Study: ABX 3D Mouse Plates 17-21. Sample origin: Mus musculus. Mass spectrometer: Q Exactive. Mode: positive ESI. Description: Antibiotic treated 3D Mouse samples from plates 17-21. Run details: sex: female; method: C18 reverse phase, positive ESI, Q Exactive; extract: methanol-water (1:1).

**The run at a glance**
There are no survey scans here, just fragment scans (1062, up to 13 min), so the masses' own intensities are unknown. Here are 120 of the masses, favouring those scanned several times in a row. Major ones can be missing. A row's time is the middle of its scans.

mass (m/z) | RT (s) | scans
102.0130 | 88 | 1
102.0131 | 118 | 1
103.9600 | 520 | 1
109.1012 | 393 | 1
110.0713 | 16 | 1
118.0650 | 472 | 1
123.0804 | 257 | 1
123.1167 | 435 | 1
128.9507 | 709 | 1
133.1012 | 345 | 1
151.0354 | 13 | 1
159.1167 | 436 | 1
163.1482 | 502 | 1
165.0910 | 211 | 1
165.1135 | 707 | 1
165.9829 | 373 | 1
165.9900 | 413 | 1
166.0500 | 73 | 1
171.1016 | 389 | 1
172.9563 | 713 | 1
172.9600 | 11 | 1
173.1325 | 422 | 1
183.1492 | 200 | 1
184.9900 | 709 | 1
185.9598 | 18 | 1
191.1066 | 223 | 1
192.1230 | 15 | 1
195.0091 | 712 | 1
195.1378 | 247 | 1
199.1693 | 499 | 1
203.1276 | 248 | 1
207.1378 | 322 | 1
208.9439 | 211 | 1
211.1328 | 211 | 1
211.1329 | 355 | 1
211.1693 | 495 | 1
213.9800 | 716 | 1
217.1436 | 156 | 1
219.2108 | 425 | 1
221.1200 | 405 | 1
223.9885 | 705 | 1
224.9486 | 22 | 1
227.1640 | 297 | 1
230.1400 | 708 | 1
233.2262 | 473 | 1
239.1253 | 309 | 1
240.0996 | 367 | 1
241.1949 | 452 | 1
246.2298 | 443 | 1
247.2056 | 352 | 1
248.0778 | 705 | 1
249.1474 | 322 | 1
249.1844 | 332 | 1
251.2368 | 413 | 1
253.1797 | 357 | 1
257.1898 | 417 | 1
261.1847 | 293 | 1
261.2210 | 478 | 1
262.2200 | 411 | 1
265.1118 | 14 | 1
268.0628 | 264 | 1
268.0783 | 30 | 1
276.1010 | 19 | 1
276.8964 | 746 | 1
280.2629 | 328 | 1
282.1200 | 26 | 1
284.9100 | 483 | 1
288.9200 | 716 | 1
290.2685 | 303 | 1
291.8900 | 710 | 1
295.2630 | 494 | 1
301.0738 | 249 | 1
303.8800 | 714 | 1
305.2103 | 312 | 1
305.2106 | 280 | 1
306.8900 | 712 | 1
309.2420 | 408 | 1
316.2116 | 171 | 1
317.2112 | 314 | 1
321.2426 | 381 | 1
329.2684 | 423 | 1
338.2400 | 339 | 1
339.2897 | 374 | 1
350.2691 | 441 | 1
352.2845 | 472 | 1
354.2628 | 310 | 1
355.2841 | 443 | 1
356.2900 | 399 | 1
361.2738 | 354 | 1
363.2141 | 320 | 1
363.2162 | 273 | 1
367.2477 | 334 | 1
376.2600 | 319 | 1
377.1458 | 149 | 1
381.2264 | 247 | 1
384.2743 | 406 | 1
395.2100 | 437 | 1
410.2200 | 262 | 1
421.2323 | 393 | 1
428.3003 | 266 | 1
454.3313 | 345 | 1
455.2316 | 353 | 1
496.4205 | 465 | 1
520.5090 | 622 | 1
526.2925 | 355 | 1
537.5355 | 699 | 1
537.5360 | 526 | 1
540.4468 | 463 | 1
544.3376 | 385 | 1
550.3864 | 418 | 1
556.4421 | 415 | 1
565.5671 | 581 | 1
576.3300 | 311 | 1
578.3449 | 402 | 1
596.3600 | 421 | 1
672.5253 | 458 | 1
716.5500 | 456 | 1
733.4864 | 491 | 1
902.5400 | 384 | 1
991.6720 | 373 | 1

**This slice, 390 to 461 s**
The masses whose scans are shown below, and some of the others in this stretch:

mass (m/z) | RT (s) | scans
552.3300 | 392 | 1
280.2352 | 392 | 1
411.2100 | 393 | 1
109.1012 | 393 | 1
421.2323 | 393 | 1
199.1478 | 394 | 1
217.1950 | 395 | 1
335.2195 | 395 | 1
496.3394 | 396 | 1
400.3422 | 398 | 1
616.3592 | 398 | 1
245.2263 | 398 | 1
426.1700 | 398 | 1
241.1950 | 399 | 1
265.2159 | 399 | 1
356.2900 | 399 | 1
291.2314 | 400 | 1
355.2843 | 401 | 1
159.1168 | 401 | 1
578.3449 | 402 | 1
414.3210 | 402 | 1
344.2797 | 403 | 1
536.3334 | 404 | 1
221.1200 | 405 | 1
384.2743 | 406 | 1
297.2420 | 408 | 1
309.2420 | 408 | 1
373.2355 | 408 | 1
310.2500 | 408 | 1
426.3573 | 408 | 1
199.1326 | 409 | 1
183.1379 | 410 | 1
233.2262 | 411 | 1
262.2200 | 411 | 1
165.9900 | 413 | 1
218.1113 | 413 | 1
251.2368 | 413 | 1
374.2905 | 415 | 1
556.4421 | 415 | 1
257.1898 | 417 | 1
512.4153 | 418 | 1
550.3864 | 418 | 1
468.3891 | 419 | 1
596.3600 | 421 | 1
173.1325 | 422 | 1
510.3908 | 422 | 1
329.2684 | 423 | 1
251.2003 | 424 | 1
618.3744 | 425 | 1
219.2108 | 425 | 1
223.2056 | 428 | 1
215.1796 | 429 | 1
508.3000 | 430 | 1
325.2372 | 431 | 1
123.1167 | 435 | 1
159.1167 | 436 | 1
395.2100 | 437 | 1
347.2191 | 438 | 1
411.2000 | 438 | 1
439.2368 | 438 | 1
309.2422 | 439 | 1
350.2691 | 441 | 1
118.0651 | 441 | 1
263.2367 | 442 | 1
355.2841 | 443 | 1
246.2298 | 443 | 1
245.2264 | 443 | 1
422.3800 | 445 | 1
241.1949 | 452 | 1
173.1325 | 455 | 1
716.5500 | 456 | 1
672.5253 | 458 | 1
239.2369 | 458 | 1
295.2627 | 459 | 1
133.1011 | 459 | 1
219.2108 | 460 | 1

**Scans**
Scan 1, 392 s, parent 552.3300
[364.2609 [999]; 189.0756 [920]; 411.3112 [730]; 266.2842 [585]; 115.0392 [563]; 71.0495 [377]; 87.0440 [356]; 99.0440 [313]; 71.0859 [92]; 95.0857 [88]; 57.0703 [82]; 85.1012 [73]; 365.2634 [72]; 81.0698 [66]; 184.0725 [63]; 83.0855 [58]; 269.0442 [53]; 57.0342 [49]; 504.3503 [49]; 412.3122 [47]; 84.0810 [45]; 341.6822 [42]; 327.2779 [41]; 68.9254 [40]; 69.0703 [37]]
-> Mass differences fit C2H8NO4P to 411.3112. Peaks explained: 411.3112 C24H43O5+, 364.2609 C18H39NO4P+, 266.2842 C18H36N+, 189.0756 C8H13O5+, 115.0392 C5H7O3+, 71.0495 C4H7O+. Tentative composition C26H51NO9P+.

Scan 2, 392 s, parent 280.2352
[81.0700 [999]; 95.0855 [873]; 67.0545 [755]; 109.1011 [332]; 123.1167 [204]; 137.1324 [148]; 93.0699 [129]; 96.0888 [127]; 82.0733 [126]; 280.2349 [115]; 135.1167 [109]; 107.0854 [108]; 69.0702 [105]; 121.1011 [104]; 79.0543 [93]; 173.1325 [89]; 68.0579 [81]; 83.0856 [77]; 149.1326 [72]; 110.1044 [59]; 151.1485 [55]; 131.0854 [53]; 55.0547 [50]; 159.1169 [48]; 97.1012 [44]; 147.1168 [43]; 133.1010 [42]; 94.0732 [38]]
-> The ion is C18H31O2+. Likely class: Fatty Acyls. What was isolated is the M+1 isotope of that ion.

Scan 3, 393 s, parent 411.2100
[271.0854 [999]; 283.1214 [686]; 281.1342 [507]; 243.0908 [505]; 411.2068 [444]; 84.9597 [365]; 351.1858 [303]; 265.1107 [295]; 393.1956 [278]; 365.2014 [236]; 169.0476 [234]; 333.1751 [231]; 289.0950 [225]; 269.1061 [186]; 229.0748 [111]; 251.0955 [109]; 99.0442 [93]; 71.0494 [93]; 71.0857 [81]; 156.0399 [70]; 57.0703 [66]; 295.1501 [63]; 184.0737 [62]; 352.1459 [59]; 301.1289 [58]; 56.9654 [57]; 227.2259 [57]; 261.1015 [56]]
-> Low-mass fragments fit 99.0442 C5H7O2+, 71.0857 C5H11+, 71.0494 C4H7O+, 57.0703 C4H9+.

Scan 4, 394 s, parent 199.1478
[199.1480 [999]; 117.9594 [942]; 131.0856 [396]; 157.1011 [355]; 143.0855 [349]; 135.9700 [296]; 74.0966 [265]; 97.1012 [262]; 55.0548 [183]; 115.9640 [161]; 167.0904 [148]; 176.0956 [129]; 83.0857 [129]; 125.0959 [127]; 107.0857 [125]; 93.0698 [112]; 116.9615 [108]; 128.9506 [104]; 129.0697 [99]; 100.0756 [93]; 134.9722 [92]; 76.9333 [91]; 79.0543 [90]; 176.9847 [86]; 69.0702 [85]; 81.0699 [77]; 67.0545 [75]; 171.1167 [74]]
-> Mass differences fit C3H6 to 157.1011, C4H8 to 143.0855, C5H8 to 131.0856. The ion is C15H19+. Another ion of the same compound would help confirm this.

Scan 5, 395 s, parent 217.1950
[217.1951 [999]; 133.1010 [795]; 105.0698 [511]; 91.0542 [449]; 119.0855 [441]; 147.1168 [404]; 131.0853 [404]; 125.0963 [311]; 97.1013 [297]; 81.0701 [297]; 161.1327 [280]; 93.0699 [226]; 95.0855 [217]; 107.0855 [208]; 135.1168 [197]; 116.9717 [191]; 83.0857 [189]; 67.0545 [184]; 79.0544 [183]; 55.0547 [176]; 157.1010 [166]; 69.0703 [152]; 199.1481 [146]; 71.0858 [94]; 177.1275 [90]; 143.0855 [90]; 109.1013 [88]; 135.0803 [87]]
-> Peaks explained: 133.1010 C10H13+, 119.0855 C9H11+, 105.0698 C8H9+, 91.0542 C7H7+. The ion is C16H25+.

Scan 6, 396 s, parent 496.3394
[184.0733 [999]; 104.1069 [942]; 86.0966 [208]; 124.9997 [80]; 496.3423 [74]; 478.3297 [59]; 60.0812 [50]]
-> Assigned product ions: 478.3297 C24H49NO6P+, 184.0733 C5H15NO4P+, 124.9997 C2H6O4P+, 104.1069 C5H14NO+, 86.0966 C5H12N+, 60.0812 C3H10N+. lysophosphatidylcholine; LPC 16:0; C24H50NO7P; [M+H]+.

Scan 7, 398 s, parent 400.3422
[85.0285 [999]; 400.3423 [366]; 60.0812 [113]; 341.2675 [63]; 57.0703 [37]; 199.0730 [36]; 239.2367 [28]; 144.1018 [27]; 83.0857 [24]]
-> Fragment formulas: 85.0285 C4H5O2+, 60.0812 C3H10N+. The ion is C23H46NO4+. Likely class: Fatty Acyls.

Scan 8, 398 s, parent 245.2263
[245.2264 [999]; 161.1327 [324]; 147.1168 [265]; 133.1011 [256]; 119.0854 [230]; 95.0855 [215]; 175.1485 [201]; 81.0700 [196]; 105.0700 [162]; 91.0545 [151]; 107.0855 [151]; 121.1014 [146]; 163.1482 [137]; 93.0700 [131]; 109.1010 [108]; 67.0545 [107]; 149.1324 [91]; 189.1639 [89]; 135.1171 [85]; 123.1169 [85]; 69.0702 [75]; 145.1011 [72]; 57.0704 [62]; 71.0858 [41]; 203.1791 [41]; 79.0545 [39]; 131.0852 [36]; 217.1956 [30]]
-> Assigned product ions: 175.1485 C13H19+, 161.1327 C12H17+, 147.1168 C11H15+, 133.1011 C10H13+, 119.0854 C9H11+, 95.0855 C7H11+. The ion is C18H29+.

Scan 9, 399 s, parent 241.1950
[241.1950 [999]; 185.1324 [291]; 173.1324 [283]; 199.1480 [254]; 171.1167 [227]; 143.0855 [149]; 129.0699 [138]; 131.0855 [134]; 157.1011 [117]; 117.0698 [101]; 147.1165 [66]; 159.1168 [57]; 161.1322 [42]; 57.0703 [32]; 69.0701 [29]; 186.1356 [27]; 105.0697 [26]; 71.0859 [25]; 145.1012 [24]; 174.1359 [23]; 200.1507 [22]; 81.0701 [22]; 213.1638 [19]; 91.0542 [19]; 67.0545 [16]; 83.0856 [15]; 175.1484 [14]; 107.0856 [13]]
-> Fragments: 199.1480 C15H19+, 185.1324 C14H17+, 173.1324 C13H17+, 171.1167 C13H15+, 143.0855 C11H11+, 129.0699 C10H9+. The ion is C18H25+.

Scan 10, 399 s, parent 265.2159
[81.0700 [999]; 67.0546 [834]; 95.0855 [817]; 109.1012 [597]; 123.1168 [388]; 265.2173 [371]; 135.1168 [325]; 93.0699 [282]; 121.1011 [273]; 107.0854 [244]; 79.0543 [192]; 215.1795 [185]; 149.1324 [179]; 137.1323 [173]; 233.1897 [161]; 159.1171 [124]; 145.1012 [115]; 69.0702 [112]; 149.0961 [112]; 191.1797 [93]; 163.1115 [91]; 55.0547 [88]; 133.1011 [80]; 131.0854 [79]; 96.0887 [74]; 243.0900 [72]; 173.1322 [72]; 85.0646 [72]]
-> The ion is C17H29O2+.

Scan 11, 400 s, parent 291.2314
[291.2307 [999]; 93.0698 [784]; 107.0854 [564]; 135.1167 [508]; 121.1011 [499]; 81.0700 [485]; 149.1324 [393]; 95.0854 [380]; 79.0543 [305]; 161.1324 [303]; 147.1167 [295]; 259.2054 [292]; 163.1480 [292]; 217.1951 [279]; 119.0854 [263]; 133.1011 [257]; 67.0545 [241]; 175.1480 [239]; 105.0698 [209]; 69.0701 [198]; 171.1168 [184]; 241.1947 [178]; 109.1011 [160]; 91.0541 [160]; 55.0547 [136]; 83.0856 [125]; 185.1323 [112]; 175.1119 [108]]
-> Assigned ions: 107.0854 C8H11+, 93.0698 C7H9+. The ion is C19H31O2+. Likely class: Fatty Acyls.

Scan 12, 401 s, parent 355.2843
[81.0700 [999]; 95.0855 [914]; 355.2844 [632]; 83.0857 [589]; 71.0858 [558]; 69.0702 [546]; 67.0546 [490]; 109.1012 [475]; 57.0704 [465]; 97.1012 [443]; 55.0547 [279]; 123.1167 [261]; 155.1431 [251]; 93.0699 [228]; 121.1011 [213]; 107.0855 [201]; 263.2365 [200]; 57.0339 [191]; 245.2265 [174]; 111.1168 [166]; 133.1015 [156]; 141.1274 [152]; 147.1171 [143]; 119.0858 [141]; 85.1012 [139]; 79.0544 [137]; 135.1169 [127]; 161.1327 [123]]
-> Assigned ions: 95.0855 C7H11+, 81.0700 C6H9+. The ion is C21H39O4+.

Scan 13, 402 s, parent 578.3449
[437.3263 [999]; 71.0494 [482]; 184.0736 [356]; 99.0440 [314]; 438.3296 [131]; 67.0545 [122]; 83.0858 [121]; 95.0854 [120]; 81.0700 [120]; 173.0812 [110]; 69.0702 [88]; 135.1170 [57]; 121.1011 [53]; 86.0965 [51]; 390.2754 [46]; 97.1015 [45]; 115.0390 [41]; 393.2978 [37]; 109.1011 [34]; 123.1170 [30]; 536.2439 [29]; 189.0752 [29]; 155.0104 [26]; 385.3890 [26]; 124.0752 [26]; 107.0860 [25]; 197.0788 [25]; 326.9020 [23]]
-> Assigned ions: 437.3263 C26H45O5+, 71.0494 C4H7O+. The ion is C28H53NO9P+. Likely class: Glycerophospholipids.

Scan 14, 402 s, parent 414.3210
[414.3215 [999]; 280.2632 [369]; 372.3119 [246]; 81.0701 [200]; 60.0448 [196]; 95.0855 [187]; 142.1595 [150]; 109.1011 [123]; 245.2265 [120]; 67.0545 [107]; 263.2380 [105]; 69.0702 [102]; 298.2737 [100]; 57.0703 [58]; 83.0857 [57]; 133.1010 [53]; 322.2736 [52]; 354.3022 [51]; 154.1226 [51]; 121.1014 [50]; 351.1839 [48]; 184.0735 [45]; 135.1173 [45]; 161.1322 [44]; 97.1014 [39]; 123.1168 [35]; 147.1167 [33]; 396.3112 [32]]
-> Fragments: 372.3119 C21H42NO4+, 280.2632 C18H34NO+, 142.1595 C9H20N+, 95.0855 C7H11+, 81.0701 C6H9+, 60.0448 C2H6NO+. The ion is C23H44NO5+.

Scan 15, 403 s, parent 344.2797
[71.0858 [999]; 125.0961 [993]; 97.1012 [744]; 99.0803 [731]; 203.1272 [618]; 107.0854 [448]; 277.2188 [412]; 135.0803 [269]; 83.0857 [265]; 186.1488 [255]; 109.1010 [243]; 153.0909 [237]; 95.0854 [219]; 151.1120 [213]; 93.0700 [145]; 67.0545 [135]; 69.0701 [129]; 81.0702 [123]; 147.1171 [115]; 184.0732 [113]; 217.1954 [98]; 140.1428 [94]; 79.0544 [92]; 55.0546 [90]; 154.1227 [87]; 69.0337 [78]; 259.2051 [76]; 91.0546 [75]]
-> The ion is C19H38NO4+. Likely class: Fatty Acyls.

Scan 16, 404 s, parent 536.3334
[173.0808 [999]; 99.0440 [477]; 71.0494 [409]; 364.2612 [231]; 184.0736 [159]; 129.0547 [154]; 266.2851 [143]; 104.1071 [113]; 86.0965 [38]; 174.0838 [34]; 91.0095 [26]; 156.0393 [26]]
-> Fragments: 364.2612 C18H39NO4P+, 173.0808 C8H13O4+, 99.0440 C5H7O2+, 71.0494 C4H7O+. The ion is C26H51NO8P+. Likely class: Glycerophospholipids.

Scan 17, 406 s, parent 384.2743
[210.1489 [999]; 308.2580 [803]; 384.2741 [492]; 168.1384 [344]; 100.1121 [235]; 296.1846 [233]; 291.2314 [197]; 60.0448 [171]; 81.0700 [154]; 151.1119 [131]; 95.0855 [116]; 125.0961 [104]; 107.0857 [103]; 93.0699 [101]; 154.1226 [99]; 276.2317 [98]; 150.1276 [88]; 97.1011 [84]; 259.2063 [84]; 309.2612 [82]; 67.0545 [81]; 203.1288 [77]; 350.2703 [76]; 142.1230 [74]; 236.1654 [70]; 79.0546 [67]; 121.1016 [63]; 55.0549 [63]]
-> Fragments: 308.2580 C19H34NO2+, 210.1489 C12H20NO2+, 168.1384 C10H18NO+. The ion is C21H38NO5+.

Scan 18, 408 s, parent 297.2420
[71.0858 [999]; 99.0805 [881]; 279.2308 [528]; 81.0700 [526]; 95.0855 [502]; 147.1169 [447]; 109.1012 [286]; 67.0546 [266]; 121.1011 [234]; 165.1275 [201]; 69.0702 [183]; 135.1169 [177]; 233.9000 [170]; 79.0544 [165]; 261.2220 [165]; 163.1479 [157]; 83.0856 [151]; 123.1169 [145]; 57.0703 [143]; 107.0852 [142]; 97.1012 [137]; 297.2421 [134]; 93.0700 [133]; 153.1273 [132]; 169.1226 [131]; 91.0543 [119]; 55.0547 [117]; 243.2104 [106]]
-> Fragments: 147.1169 C11H15+, 109.1012 C8H13+, 99.0805 C6H11O+, 95.0855 C7H11+, 81.0700 C6H9+, 71.0858 C5H11+. The ion is C18H33O3+.

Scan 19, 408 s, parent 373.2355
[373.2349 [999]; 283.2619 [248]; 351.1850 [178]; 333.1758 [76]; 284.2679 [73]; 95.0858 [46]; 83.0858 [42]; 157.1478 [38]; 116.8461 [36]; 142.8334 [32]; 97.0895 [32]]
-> Tentative composition C21H34NaO4+. This scan alone may not settle the call.

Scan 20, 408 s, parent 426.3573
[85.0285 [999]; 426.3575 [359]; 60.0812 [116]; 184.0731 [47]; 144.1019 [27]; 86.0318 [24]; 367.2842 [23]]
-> Assigned product ions: 85.0285 C4H5O2+, 60.0812 C3H10N+. Level 3: CAR 18:1 | C25H47NO4 | [M+H]+. The chain is known only by its carbons and double bonds.

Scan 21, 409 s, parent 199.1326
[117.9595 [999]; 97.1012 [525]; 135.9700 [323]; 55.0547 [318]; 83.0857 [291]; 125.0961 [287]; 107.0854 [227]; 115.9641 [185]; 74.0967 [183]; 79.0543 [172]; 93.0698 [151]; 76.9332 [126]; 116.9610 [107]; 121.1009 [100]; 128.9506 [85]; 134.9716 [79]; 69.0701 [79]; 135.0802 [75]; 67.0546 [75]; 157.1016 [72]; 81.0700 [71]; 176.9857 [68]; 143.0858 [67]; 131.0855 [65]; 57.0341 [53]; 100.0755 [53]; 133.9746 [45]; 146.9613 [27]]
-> The ion is C11H19O3+. Another ion of the same compound would help confirm this.

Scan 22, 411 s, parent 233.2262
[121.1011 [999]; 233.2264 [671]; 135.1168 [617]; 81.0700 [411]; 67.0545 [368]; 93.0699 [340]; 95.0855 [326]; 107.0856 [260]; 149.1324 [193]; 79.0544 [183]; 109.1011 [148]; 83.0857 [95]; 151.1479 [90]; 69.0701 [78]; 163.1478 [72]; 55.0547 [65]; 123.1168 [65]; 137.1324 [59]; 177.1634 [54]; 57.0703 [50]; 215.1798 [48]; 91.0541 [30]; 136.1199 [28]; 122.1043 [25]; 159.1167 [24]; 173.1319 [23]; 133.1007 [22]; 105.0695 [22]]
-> Fragment formulas: 135.1168 C10H15+, 121.1011 C9H13+, 95.0855 C7H11+, 93.0699 C7H9+, 81.0700 C6H9+, 67.0545 C5H7+. The ion is C17H29+.

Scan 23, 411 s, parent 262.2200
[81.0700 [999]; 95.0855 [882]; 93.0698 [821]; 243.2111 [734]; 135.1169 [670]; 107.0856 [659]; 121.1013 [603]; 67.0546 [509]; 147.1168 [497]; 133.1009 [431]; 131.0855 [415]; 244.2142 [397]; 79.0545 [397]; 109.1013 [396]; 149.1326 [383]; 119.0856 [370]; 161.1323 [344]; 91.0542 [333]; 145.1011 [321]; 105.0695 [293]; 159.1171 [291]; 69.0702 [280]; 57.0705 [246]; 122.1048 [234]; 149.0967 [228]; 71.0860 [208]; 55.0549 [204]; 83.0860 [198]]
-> Low-mass fragments fit 71.0860 C5H11+. Ranked ion formulas (unconfirmed): C14H32NOS+, score 0.20.

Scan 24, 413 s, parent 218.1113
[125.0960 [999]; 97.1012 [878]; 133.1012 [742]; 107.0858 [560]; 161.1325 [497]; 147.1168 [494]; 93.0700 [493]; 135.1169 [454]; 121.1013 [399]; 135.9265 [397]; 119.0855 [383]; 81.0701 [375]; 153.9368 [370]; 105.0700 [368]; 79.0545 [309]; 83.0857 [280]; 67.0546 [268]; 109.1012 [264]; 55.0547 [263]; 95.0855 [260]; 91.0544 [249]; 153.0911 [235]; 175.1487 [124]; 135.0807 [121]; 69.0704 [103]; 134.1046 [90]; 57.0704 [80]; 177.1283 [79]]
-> Low-mass fragments fit 147.1168 C11H15+.

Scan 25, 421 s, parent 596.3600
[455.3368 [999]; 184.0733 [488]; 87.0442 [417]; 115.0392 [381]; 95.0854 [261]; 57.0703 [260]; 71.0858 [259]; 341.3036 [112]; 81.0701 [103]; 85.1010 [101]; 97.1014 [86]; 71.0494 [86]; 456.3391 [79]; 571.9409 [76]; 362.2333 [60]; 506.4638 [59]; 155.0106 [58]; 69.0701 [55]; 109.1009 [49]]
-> Low-mass fragments fit 115.0392 C5H7O3+, 95.0854 C7H11+, 87.0442 C4H7O2+, 71.0858 C5H11+, 57.0703 C4H9+. Ranked ion formulas (unconfirmed): C35H50NO7+, score 0.16.

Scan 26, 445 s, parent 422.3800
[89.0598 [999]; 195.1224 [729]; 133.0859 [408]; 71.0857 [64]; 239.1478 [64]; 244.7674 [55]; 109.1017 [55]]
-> Low-mass fragments fit 133.0859 C6H13O3+, 109.1017 C8H13+, 89.0598 C4H9O2+, 71.0857 C5H11+. Commonly read as 133.0859 (polyethylene glycol unit), 89.0598 (polyethylene glycol unit), though other structures fit.

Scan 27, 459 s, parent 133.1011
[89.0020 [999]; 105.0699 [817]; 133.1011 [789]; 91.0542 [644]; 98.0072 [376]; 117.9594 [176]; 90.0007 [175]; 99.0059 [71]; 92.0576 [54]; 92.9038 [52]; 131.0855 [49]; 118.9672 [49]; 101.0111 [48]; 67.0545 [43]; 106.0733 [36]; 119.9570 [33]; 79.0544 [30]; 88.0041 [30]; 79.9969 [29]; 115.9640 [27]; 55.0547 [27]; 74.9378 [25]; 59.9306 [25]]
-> Mass differences fit C2H4 to 105.0699, C3H6 to 91.0542. Assigned product ions: 105.0699 C8H9+, 91.0542 C7H7+. The ion is C10H13+.

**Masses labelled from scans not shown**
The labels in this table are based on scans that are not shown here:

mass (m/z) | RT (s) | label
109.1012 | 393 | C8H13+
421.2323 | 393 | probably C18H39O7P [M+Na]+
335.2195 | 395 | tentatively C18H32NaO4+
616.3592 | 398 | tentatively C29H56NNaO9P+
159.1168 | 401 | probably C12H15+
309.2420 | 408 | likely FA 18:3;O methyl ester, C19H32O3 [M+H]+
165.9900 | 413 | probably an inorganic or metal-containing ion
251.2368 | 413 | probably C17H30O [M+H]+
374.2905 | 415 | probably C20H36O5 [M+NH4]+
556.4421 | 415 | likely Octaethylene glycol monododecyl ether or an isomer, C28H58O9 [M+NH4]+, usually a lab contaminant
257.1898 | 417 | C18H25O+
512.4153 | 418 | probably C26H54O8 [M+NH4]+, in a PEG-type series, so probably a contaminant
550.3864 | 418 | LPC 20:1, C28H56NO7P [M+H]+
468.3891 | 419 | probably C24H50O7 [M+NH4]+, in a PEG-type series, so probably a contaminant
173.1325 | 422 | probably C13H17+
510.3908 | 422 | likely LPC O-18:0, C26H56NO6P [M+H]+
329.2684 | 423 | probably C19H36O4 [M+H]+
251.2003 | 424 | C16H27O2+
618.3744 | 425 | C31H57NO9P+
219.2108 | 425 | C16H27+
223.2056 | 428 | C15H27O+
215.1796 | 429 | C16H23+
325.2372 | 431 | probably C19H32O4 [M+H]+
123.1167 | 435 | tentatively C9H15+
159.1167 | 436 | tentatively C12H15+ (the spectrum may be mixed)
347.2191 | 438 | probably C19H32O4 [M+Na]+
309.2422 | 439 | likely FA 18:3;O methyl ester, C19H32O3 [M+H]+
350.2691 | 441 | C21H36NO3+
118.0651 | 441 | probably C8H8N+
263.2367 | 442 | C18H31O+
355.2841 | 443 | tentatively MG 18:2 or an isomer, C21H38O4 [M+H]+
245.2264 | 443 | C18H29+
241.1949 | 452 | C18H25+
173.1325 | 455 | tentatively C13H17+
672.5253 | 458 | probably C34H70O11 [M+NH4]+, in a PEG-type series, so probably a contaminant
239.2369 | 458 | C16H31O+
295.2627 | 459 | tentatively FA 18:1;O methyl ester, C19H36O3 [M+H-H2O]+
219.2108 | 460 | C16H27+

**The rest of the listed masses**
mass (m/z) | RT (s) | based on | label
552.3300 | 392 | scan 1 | tentatively C26H51NO9P+
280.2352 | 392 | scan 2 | perhaps an isotope peak of C18H31O2+
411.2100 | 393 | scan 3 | unknown
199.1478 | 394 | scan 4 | probably C15H19+
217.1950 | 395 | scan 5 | C16H25+
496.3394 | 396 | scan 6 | LPC 16:0, C24H50NO7P [M+H]+
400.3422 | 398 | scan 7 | C23H46NO4+
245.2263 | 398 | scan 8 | C18H29+
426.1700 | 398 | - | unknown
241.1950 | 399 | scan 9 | C18H25+
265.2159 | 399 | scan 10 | C17H29O2+
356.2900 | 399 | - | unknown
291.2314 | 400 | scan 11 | C19H31O2+
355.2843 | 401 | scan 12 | C21H39O4+
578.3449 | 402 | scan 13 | C28H53NO9P+
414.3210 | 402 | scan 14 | C23H44NO5+
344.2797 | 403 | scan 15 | C19H38NO4+
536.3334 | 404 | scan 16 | C26H51NO8P+
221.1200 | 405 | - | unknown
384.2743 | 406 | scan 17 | C21H38NO5+
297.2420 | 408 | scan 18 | C18H33O3+
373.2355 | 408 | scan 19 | tentatively C21H34NaO4+
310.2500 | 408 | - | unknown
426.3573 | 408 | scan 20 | CAR 18:1, C25H47NO4 [M+H]+
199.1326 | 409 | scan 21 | probably C11H19O3+
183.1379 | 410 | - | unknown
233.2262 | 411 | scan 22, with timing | probably [M+H-H2O]+ of the molecule that gives 251.2368 (C17H30O)
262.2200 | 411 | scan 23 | unknown
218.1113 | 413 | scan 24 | unknown
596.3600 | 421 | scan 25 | unknown
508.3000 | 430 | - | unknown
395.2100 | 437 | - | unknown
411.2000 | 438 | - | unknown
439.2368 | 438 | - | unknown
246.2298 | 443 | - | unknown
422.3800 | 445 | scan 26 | unknown
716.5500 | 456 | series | likely a PEG-type polymer or detergent, one of a series with steps of C2H4O
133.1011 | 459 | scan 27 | probably C10H13+

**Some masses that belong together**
- At 413 s, 2 masses probably come from one molecule, C17H30O: 251.2368 [M+H]+ and 233.2262 [M+H-H2O]+.